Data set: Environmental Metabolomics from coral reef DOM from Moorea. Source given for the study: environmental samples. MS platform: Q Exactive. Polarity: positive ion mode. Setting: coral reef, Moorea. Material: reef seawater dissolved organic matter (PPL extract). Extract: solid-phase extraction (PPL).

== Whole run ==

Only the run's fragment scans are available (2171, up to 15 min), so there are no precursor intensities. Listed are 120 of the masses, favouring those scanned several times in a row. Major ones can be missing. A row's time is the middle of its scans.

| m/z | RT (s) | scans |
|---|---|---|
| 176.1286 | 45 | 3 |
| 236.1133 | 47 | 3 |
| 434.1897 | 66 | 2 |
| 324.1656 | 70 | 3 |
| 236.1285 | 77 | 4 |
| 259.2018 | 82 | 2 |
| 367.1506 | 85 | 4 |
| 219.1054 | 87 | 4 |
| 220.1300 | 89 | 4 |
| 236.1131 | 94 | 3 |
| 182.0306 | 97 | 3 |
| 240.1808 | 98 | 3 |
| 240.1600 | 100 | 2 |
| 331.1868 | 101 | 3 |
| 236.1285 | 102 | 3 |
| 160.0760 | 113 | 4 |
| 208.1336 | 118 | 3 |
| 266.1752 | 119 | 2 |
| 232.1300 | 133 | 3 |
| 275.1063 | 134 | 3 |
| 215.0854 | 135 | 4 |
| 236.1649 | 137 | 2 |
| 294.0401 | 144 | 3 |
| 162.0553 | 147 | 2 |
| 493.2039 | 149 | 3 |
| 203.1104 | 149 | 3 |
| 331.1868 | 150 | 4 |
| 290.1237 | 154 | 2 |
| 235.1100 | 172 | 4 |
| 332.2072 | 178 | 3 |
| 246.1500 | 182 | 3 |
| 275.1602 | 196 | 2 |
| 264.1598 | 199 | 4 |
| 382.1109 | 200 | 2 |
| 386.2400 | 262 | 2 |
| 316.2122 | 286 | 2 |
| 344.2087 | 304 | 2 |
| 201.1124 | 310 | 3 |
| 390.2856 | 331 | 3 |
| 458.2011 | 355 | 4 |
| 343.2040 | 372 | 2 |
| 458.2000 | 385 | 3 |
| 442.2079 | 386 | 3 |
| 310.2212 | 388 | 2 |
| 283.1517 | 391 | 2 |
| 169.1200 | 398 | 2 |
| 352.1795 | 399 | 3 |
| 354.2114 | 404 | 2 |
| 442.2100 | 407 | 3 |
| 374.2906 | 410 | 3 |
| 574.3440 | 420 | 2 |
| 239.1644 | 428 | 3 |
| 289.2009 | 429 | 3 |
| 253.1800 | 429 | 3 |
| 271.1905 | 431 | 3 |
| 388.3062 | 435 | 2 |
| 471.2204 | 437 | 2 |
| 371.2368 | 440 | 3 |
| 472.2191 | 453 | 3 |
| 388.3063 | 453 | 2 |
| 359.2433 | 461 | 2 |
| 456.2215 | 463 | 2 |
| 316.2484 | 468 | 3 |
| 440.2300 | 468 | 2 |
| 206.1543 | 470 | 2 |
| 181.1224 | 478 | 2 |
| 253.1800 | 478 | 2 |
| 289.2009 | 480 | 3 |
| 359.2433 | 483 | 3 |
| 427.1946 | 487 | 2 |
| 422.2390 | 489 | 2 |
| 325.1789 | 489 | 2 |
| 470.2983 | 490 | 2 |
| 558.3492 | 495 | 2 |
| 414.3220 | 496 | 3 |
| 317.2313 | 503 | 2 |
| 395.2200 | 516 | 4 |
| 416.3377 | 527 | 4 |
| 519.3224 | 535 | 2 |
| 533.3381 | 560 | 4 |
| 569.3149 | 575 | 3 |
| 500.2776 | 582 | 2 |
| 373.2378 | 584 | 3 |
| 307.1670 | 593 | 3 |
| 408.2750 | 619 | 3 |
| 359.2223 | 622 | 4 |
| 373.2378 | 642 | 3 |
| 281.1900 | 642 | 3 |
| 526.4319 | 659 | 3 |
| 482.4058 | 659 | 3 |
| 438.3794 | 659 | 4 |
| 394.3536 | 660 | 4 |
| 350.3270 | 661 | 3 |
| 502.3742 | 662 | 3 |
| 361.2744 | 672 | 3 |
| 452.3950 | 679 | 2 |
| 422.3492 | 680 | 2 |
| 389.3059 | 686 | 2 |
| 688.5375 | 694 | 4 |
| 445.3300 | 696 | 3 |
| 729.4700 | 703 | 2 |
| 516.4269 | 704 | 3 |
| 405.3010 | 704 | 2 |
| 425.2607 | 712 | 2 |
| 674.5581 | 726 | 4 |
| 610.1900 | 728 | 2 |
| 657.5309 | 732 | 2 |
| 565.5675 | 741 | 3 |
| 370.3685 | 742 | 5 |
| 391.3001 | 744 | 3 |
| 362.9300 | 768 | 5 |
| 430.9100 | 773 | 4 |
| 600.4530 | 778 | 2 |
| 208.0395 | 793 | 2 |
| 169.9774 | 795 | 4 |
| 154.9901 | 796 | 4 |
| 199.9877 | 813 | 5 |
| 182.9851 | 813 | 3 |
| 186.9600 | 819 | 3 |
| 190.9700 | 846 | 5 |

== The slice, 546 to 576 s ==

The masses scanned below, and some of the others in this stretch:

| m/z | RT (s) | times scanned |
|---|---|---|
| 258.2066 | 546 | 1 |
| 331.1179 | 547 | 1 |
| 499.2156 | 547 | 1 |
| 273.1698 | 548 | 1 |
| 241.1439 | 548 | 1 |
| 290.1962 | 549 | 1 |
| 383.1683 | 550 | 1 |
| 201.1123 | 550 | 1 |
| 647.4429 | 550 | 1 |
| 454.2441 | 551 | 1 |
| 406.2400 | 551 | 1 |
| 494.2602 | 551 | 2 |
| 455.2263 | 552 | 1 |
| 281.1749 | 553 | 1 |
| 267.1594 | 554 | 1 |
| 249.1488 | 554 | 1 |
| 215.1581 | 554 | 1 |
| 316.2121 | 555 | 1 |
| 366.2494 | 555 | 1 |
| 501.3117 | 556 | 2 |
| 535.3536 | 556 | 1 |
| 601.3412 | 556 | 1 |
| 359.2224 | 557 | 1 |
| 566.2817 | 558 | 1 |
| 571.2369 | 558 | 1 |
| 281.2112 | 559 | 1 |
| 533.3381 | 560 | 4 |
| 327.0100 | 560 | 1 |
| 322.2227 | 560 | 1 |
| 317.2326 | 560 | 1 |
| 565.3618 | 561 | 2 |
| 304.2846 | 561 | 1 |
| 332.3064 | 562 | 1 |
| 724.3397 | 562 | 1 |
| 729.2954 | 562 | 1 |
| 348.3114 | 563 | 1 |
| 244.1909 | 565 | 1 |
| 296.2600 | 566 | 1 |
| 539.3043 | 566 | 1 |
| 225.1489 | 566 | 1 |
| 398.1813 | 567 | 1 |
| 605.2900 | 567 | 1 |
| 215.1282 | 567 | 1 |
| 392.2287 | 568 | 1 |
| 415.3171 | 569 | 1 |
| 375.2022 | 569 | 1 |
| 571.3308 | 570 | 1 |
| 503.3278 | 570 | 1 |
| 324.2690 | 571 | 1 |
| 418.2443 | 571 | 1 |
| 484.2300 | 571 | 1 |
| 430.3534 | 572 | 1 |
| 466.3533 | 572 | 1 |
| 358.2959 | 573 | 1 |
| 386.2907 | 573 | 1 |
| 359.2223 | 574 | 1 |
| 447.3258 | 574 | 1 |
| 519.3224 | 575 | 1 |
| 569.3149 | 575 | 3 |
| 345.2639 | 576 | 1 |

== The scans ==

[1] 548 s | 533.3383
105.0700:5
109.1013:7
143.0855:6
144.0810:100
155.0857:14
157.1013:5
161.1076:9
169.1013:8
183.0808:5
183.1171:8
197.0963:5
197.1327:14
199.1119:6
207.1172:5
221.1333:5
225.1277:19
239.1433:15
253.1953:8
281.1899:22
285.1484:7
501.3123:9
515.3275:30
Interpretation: Likely formula C33H44N2O4 ([M+H]+, ion C33H45N2O4+).
Peak formulas, by exact mass: 105.0700 C8H9+; 109.1013 C8H13+; 143.0855 C11H11+; 144.0810 C10H10N+; 155.0857 C12H11+; 157.1013 C12H13+; 161.1076 C10H13N2+; 169.1013 C13H13+; 183.0808 C13H11O+; 183.1171 C14H15+; 197.0963 C14H13O+; 197.1327 C15H17+; 199.1119 C14H15O+; 207.1172 C16H15+; 221.1333 C17H17+; 225.1277 C16H17O+; 239.1433 C17H19O+; 253.1953 C19H25+; 281.1899 C20H25O+; 285.1484 C18H21O3+; 501.3123 C32H41N2O3+ (CH4O lost); 515.3275 C33H43N2O3+ (H2O lost)

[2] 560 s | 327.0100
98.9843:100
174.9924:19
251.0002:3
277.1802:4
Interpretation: Ion formula probably C9H19Cl3O4P+.

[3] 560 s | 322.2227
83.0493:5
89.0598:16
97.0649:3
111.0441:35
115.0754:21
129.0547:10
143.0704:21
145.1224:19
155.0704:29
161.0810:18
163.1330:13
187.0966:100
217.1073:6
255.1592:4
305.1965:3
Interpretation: The ion is C15H32NO6+.
Peak formulas, by exact mass: 83.0493 C5H7O+; 89.0598 C4H9O2+; 111.0441 C6H7O2+; 115.0754 C6H11O2+; 129.0547 C6H9O3+; 143.0704 C7H11O3+; 145.1224 C8H17O2+; 155.0704 C8H11O3+; 161.0810 C7H13O4+; 163.1330 C8H19O3+

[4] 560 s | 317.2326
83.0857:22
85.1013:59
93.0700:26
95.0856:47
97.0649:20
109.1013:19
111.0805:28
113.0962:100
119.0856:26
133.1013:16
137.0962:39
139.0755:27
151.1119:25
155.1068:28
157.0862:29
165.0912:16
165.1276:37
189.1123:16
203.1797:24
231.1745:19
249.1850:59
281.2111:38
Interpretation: Likely formula C17H32O5 ([M+H]+, ion C17H33O5+).
Peak formulas, by exact mass: 83.0857 C6H11+; 85.1013 C6H13+; 93.0700 C7H9+; 95.0856 C7H11+; 97.0649 C6H9O+; 109.1013 C8H13+; 111.0805 C7H11O+; 113.0962 C7H13O+; 119.0856 C9H11+; 133.1013 C10H13+; 137.0962 C9H13O+; 139.0755 C8H11O2+; 151.1119 C10H15O+; 155.1068 C9H15O2+; 157.0862 C8H13O3+; 165.0912 C10H13O2+; 165.1276 C11H17O+; 189.1123 C9H17O4+; 203.1797 C15H23+; 231.1745 C16H23O+; 249.1850 C16H25O2+; 281.2111 C17H29O3+ (2 H2O lost)

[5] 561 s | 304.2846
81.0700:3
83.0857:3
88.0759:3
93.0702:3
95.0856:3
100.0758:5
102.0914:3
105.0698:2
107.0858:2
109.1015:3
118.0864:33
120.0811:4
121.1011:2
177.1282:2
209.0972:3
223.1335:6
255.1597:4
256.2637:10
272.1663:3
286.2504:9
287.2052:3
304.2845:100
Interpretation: Ion formula probably C17H38NO3+. This scan alone may not settle the call.
Peak formulas, by exact mass: 81.0700 C6H9+; 83.0857 C6H11+; 88.0759 C4H10NO+; 93.0702 C7H9+; 95.0856 C7H11+; 100.0758 C5H10NO+; 102.0914 C5H12NO+; 105.0698 C8H9+; 107.0858 C8H11+; 109.1015 C8H13+; 118.0864 C5H12NO2+; 121.1011 C9H13+; 256.2637 C16H34NO+ (CH4O2 lost); 304.2845 C17H38NO3+ precursor

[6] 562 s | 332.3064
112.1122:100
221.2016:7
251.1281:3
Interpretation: Ion formula probably C21H38N3+.
Peak formulas, by exact mass: 112.1122 C7H14N+; 221.2016 C14H25N2+

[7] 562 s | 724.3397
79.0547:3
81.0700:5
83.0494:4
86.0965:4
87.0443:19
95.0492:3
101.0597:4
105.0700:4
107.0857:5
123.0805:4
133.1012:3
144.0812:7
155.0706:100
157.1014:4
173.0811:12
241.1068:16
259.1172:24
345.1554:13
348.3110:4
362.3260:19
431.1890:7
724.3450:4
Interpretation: Likely formula C32H50O17 ([M+NH4]+, ion C32H54NO17+).
Peak formulas, by exact mass: 81.0700 C6H9+; 83.0494 C5H7O+; 87.0443 C4H7O2+; 101.0597 C5H9O2+; 107.0857 C8H11+; 155.0706 C8H11O3+; 157.1014 C12H13+; 173.0811 C8H13O4+; 241.1068 C12H17O5+; 259.1172 C12H19O6+; 345.1554 C16H25O8+; 362.3260 C20H44NO4+; 724.3450 C32H54NO17+ precursor
Ranked candidates for C32H50O17 [M+NH4]+: 24% CC(O)CC(=O)OC(C)CC(=O)OC(C)CC(=O)OC(C)CC(=O)OC(C)CC(=O)OC(C)CC(=O)OC(C)CC(=O)OC(C)CC(=O)O (in silico); 76% other

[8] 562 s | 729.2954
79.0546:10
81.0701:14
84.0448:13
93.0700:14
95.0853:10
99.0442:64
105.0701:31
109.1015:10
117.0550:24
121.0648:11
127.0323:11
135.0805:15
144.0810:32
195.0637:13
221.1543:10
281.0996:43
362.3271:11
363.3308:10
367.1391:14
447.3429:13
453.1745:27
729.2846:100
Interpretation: Comes out with scan 7, and together they fit one molecule, C32H50O17, as [M+NH4]+ there and [M+Na]+ here. From this scan alone: Small ions: 144.0810 C10H10N+, 135.0805 C9H11O+, 121.0648 C8H9O+, 117.0550 C5H9O3+, 109.1015 C8H13+, 105.0701 C8H9+, 99.0442 C5H7O2+, 95.0853 C7H11+, 93.0700 C7H9+, 84.0448 C4H6NO+, 81.0701 C6H9+, 79.0546 C6H7+. Often a marker: 84.0448 (glutamate or glutamine fragment); isomers are possible.

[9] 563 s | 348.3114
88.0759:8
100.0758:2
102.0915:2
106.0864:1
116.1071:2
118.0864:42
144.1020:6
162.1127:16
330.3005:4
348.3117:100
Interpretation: The ion is C19H42NO4+.
Peak formulas, by exact mass: 88.0759 C4H10NO+; 100.0758 C5H10NO+; 102.0915 C5H12NO+; 118.0864 C5H12NO2+; 144.1020 C7H14NO2+; 162.1127 C7H16NO3+; 330.3005 C19H40NO3+ (H2O lost); 348.3117 C19H42NO4+ precursor

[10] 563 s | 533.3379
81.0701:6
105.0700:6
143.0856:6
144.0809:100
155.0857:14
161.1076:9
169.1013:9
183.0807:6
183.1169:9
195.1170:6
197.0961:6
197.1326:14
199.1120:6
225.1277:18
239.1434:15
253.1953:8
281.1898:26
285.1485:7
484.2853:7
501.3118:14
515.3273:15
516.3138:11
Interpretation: Likely formula C33H44N2O4 ([M+H]+, ion C33H45N2O4+).
Peak formulas, by exact mass: 81.0701 C6H9+; 105.0700 C8H9+; 143.0856 C11H11+; 144.0809 C10H10N+; 155.0857 C12H11+; 161.1076 C10H13N2+; 169.1013 C13H13+; 183.0807 C13H11O+; 183.1169 C14H15+; 195.1170 C15H15+; 197.0961 C14H13O+; 197.1326 C15H17+; 199.1120 C14H15O+; 225.1277 C16H17O+; 239.1434 C17H19O+; 253.1953 C19H25+; 281.1898 C20H25O+; 285.1485 C18H21O3+; 484.2853 C32H38NO3+; 501.3118 C32H41N2O3+ (CH4O lost); 515.3273 C33H43N2O3+ (H2O lost)

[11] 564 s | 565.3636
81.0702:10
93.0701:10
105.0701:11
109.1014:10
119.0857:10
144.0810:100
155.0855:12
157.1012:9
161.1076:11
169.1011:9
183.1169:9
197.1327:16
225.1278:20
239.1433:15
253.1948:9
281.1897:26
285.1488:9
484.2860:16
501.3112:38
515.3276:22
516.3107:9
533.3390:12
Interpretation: The ion is C34H49N2O5+.
Peak formulas, by exact mass: 81.0702 C6H9+; 93.0701 C7H9+; 105.0701 C8H9+; 109.1014 C8H13+; 119.0857 C9H11+; 144.0810 C10H10N+; 155.0855 C12H11+; 157.1012 C12H13+; 161.1076 C10H13N2+; 169.1011 C13H13+; 183.1169 C14H15+; 197.1327 C15H17+; 225.1278 C16H17O+; 239.1433 C17H19O+; 253.1948 C19H25+; 281.1897 C20H25O+; 285.1488 C18H21O3+; 484.2860 C32H38NO3+; 501.3112 C32H41N2O3+; 515.3276 C33H43N2O3+; 516.3107 C33H42NO4+; 533.3390 C33H45N2O4+ (CH4O lost)

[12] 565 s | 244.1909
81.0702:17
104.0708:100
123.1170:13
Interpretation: Likely formula C13H25NO3 ([M+H]+, ion C13H26NO3+).
Peak formulas, by exact mass: 81.0702 C6H9+; 104.0708 C4H10NO2+; 123.1170 C9H15+

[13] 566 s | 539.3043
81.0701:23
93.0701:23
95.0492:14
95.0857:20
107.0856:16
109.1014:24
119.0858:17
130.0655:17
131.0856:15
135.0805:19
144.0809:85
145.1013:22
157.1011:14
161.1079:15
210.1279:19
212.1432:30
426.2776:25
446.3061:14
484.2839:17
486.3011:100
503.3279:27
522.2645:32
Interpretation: Precursor loses HCl to 503.3279. Small ions: 161.1079 C10H13N2+, 157.1011 C12H13+, 145.1013 C11H13+, 144.0809 C10H10N+, 135.0805 C9H11O+, 131.0856 C10H11+, 130.0655 C9H8N+, 119.0858 C9H11+, 109.1014 C8H13+, 107.0856 C8H11+, 95.0857 C7H11+, 95.0492 C6H7O+, 93.0701 C7H9+, 81.0701 C6H9+. Often a marker: 130.0655 (indole methylene); isomers are possible. Candidate ion formulas, none certain: C21H43N6O10+ 0.12.

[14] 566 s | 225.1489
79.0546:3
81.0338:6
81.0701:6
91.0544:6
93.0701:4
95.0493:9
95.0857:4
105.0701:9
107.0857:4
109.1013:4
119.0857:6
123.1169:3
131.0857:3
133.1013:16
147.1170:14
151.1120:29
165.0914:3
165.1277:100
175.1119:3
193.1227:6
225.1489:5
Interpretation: The ion is C13H21O3+.
Peak formulas, by exact mass: 81.0338 C5H5O+; 81.0701 C6H9+; 91.0544 C7H7+; 93.0701 C7H9+; 95.0493 C6H7O+; 95.0857 C7H11+; 105.0701 C8H9+; 119.0857 C9H11+; 133.1013 C10H13+ (C3H8O3 lost); 147.1170 C11H15+ (C2H6O3 lost); 151.1120 C10H15O+ (C3H6O2 lost); 165.1277 C11H17O+ (C2H4O2 lost); 193.1227 C12H17O2+ (CH4O lost); 225.1489 C13H21O3+ precursor

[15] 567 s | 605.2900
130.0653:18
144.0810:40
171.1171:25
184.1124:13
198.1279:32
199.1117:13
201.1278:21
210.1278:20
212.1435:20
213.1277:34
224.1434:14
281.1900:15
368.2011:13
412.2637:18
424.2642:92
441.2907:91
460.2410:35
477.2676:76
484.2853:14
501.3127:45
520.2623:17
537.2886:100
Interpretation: Small ions: 171.1171 C13H15+, 144.0810 C10H10N+, 130.0653 C9H8N+. Often a marker: 130.0653 (indole methylene); isomers are possible.

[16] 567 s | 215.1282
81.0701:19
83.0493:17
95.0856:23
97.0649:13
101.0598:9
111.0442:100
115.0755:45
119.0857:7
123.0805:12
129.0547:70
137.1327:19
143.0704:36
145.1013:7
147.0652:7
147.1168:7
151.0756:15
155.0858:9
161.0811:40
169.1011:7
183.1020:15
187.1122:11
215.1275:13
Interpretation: The ion is C11H19O4+.
Peak formulas, by exact mass: 81.0701 C6H9+; 83.0493 C5H7O+; 95.0856 C7H11+; 97.0649 C6H9O+; 101.0598 C5H9O2+; 111.0442 C6H7O2+; 115.0755 C6H11O2+; 119.0857 C9H11+; 123.0805 C8H11O+ (C3H8O3 lost); 129.0547 C6H9O3+ (C5H10O lost); 137.1327 C10H17+ (CH2O4 lost); 143.0704 C7H11O3+ (C4H8O lost); 147.0652 C6H11O4+ (C5H8 lost); 151.0756 C9H11O2+; 161.0811 C7H13O4+ (C4H6 lost); 183.1020 C10H15O3+ (CH4O lost); 215.1275 C11H19O4+ precursor

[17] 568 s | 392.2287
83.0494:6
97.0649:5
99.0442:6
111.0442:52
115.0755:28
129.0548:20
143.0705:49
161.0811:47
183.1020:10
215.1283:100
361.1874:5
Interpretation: Likely formula C18H30O8 ([M+NH4]+, ion C18H34NO8+).
Peak formulas, by exact mass: 83.0494 C5H7O+; 97.0649 C6H9O+; 99.0442 C5H7O2+; 111.0442 C6H7O2+; 115.0755 C6H11O2+; 129.0548 C6H9O3+; 143.0705 C7H11O3+; 161.0811 C7H13O4+; 183.1020 C10H15O3+; 215.1283 C11H19O4+; 361.1874 C17H29O8+ (CH5N lost)
Ranked candidates for C18H30O8 [M+NH4]+: 27% COC(=O)CCCCC(=O)OCCCCOC(=O)CCCCC(=O)OC; 73% other

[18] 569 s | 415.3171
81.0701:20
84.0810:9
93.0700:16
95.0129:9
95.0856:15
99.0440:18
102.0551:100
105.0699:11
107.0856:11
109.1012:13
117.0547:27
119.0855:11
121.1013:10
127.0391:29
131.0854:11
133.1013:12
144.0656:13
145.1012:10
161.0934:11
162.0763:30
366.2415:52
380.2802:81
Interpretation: Precursor loses H2O + NH3 to 380.2802. Candidate ion formulas, none certain: C22H43N2O5+ 0.54. The first would be C22H42N2O5 as [M+H]+. Assuming C22H43N2O5+: assigned ions: 380.2802 C22H38NO4+, 162.0763 C6H12NO4+, 145.1012 C11H13+, 144.0656 C6H10NO3+, 133.1013 C10H13+, 131.0854 C10H11+, 127.0391 C6H7O3+, 121.1013 C9H13+, 119.0855 C9H11+, 117.0547 C5H9O3+, 109.1012 C8H13+, 107.0856 C8H11+, 105.0699 C8H9+, 102.0551 C4H8NO2+, 99.0440 C5H7O2+, 95.0856 C7H11+, 95.0129 C5H3O2+, 93.0700 C7H9+, 84.0810 C5H10N+, 81.0701 C6H9+.

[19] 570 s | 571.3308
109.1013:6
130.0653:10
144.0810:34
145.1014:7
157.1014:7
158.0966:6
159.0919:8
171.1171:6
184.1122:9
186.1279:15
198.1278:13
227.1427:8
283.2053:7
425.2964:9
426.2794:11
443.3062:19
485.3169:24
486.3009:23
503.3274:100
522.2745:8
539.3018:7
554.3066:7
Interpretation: Small ions: 171.1171 C13H15+, 159.0919 C10H11N2+, 158.0966 C11H12N+, 157.1014 C12H13+, 145.1014 C11H13+, 144.0810 C10H10N+, 130.0653 C9H8N+, 109.1013 C8H13+. Candidate ion formulas, none certain: C34H43N4O4+ 0.11.

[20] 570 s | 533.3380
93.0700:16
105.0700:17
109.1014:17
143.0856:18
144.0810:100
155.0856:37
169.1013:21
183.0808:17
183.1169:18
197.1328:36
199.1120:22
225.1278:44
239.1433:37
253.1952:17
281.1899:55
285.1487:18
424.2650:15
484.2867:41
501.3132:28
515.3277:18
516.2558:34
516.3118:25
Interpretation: Likely formula C33H44N2O4 ([M+H]+, ion C33H45N2O4+).
Peak formulas, by exact mass: 93.0700 C7H9+; 105.0700 C8H9+; 109.1014 C8H13+; 143.0856 C11H11+; 144.0810 C10H10N+; 155.0856 C12H11+; 169.1013 C13H13+; 183.0808 C13H11O+; 183.1169 C14H15+; 197.1328 C15H17+; 199.1120 C14H15O+; 225.1278 C16H17O+; 239.1433 C17H19O+; 253.1952 C19H25+; 281.1899 C20H25O+; 285.1487 C18H21O3+; 424.2650 C30H34NO+; 484.2867 C32H38NO3+; 501.3132 C32H41N2O3+ (CH4O lost); 515.3277 C33H43N2O3+ (H2O lost); 516.3118 C33H42NO4+ (NH3 lost)

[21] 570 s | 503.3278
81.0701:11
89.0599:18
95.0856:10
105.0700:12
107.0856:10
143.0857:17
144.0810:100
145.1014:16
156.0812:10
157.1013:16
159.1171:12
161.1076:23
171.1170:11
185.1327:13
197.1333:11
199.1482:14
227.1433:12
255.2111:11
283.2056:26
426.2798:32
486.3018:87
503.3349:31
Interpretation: Ion formula probably C32H43N2O3+.
Peak formulas, by exact mass: 81.0701 C6H9+; 95.0856 C7H11+; 105.0700 C8H9+; 107.0856 C8H11+; 143.0857 C11H11+; 144.0810 C10H10N+; 145.1014 C11H13+; 156.0812 C11H10N+; 157.1013 C12H13+; 159.1171 C12H15+; 161.1076 C10H13N2+; 171.1170 C13H15+; 185.1327 C14H17+; 197.1333 C15H17+; 199.1482 C15H19+; 227.1433 C16H19O+; 255.2111 C19H27+; 283.2056 C20H27O+; 426.2798 C30H36NO+ (C2H7NO2 lost); 486.3018 C32H40NO3+ (NH3 lost)

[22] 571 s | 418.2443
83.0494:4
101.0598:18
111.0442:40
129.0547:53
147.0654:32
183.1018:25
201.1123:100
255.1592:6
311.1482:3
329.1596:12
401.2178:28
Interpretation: The ion is C20H36NO8+.
Peak formulas, by exact mass: 101.0598 C5H9O2+; 111.0442 C6H7O2+; 129.0547 C6H9O3+; 147.0654 C6H11O4+; 183.1018 C10H15O3+; 201.1123 C10H17O4+; 255.1592 C14H23O4+; 329.1596 C16H25O7+ (C4H11NO lost); 401.2178 C20H33O8+ (NH3 lost)

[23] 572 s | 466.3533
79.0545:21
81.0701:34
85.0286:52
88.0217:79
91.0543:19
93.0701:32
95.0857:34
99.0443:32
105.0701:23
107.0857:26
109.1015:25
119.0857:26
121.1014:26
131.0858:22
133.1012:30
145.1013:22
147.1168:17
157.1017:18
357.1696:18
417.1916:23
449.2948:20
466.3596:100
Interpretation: Small ions: 157.1017 C12H13+, 147.1168 C11H15+, 145.1013 C11H13+, 133.1012 C10H13+, 131.0858 C10H11+, 121.1014 C9H13+, 119.0857 C9H11+, 109.1015 C8H13+, 107.0857 C8H11+, 105.0701 C8H9+, 99.0443 C5H7O2+, 95.0857 C7H11+, 93.0701 C7H9+, 91.0543 C7H7+, 85.0286 C4H5O2+, 81.0701 C6H9+, 79.0545 C6H7+. Often a marker: 91.0543 (benzyl or tropylium); isomers are possible.

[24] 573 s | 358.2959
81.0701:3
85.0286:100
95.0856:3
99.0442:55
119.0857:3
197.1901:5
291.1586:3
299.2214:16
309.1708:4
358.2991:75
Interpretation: [M+H]+ of CAR 13:0, C20H39NO4 (rule-based lipid annotation).
Peak formulas, by exact mass: 85.0286 C4H5O2+; 99.0442 C5H7O2+; 197.1901 C13H25O+; 299.2214 C17H31O4+ (C3H9N lost); 358.2991 C20H40NO4+ precursor

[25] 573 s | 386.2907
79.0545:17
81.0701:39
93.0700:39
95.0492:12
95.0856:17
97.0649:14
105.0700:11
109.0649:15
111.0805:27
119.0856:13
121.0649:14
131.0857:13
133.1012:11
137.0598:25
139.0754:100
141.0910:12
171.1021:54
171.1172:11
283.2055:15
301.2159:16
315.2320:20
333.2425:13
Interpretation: The ion is C21H40NO5+.
Peak formulas, by exact mass: 79.0545 C6H7+; 81.0701 C6H9+; 93.0700 C7H9+; 95.0492 C6H7O+; 95.0856 C7H11+; 97.0649 C6H9O+; 105.0700 C8H9+; 109.0649 C7H9O+; 111.0805 C7H11O+; 119.0856 C9H11+; 121.0649 C8H9O+; 131.0857 C10H11+; 133.1012 C10H13+; 137.0598 C8H9O2+; 139.0754 C8H11O2+; 141.0910 C8H13O2+; 171.1021 C9H15O3+; 171.1172 C13H15+; 283.2055 C20H27O+; 301.2159 C20H29O2+; 315.2320 C21H31O2+; 333.2425 C21H33O3+ (2 H2O + NH3 lost)

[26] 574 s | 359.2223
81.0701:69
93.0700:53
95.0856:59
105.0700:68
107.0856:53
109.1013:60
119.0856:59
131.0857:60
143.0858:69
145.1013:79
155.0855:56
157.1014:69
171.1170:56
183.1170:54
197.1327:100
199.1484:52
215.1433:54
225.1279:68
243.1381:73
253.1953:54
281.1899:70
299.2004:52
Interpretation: The ion is C22H31O4+.
Peak formulas, by exact mass: 81.0701 C6H9+; 93.0700 C7H9+; 95.0856 C7H11+; 105.0700 C8H9+; 107.0856 C8H11+; 109.1013 C8H13+; 119.0856 C9H11+; 131.0857 C10H11+; 143.0858 C11H11+; 145.1013 C11H13+; 155.0855 C12H11+; 157.1014 C12H13+; 171.1170 C13H15+; 183.1170 C14H15+; 197.1327 C15H17+; 199.1484 C15H19+; 215.1433 C15H19O+; 225.1279 C16H17O+; 243.1381 C16H19O2+; 253.1953 C19H25+; 281.1899 C20H25O+ (C2H6O3 lost); 299.2004 C20H27O2+ (C2H4O2 lost)

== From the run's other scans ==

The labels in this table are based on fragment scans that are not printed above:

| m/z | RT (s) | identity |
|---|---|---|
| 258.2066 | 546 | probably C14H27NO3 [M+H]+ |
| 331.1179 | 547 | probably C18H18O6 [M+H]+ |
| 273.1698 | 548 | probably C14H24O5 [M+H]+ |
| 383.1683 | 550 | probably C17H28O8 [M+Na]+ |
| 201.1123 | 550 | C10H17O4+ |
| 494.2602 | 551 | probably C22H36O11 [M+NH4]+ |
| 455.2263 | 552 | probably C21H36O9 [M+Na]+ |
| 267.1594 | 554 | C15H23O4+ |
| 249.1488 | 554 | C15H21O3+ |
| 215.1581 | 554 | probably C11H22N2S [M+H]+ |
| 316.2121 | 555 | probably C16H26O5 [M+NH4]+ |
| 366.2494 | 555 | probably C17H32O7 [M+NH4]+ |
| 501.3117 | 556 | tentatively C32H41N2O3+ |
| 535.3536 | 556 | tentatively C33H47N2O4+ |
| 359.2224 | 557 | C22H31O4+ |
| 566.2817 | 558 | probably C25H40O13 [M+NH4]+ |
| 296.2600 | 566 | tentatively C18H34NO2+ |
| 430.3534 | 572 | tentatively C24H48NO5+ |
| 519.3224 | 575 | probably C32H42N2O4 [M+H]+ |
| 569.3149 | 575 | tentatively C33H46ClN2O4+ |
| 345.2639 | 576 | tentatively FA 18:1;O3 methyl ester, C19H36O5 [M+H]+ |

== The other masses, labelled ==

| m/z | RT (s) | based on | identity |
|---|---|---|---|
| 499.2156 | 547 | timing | probably [M+Na]+ of the molecule that gives 494.2602 (C22H36O11) |
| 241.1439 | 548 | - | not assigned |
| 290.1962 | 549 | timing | probably [M+NH4]+ of the molecule that gives 273.1698 (C14H24O5) |
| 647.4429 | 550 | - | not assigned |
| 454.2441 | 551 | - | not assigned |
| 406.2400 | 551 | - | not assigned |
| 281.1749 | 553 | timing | probably [M+H-H2O]+ of the molecule that gives 316.2121 (C16H26O5) |
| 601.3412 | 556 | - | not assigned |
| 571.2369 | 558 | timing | probably [M+Na]+ of the molecule that gives 566.2817 (C25H40O13) |
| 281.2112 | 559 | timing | probably [M+H-2H2O]+ of the molecule that gives 317.2326 (C17H32O5) |
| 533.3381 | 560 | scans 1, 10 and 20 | probably C33H44N2O4 [M+H]+ |
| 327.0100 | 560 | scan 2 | tentatively C9H19Cl3O4P+ |
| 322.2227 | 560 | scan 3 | C15H32NO6+ |
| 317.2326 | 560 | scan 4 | probably C17H32O5 [M+H]+ |
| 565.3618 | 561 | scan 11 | C34H49N2O5+ |
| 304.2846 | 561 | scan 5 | tentatively C17H38NO3+ |
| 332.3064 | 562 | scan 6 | tentatively C21H38N3+ |
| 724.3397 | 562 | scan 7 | probably C32H50O17 [M+NH4]+ |
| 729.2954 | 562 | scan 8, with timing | probably [M+Na]+ of the molecule that gives 724.3397 (C32H50O17) |
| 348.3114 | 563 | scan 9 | C19H42NO4+ |
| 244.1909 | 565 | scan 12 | probably C13H25NO3 [M+H]+ |
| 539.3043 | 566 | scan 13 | not assigned |
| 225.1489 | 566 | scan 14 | C13H21O3+ |
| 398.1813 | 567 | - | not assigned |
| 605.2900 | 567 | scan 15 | not assigned |
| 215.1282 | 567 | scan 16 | C11H19O4+ |
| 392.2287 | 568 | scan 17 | probably C18H30O8 [M+NH4]+ |
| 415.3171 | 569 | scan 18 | not assigned |
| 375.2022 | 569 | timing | probably [M+H]+ of the molecule that gives 392.2287 (C18H30O8) |
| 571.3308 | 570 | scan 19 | not assigned |
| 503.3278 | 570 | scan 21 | tentatively C32H43N2O3+ |
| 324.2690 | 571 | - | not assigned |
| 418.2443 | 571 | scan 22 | C20H36NO8+ |
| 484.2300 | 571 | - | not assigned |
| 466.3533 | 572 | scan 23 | not assigned |
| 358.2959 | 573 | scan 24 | CAR 13:0, C20H39NO4 [M+H]+ |
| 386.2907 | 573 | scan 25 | C21H40NO5+ |
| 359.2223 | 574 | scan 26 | C22H31O4+ |
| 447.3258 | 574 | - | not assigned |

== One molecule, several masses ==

- At 548 s, 2 masses probably come from one molecule, C14H24O5: 273.1698 [M+H]+ and 290.1962 [M+NH4]+.
- At 551 s, 2 masses probably come from one molecule, C22H36O11: 494.2602 [M+NH4]+ and 499.2156 [M+Na]+.
- At 555 s, 2 masses probably come from one molecule, C16H26O5: 316.2121 [M+NH4]+ and 281.1749 [M+H-H2O]+.
- At 558 s, 2 masses probably come from one molecule, C25H40O13: 566.2817 [M+NH4]+ and 571.2369 [M+Na]+.
- At 560 s, 2 masses probably come from one molecule, C17H32O5: 317.2326 [M+H]+ and 281.2112 [M+H-2H2O]+.
- At 562 s, 2 masses probably come from one molecule, C32H50O17: 724.3397 [M+NH4]+ and 729.2954 [M+Na]+.
- At 568 s, 2 masses probably come from one molecule, C18H30O8: 392.2287 [M+NH4]+ and 375.2022 [M+H]+.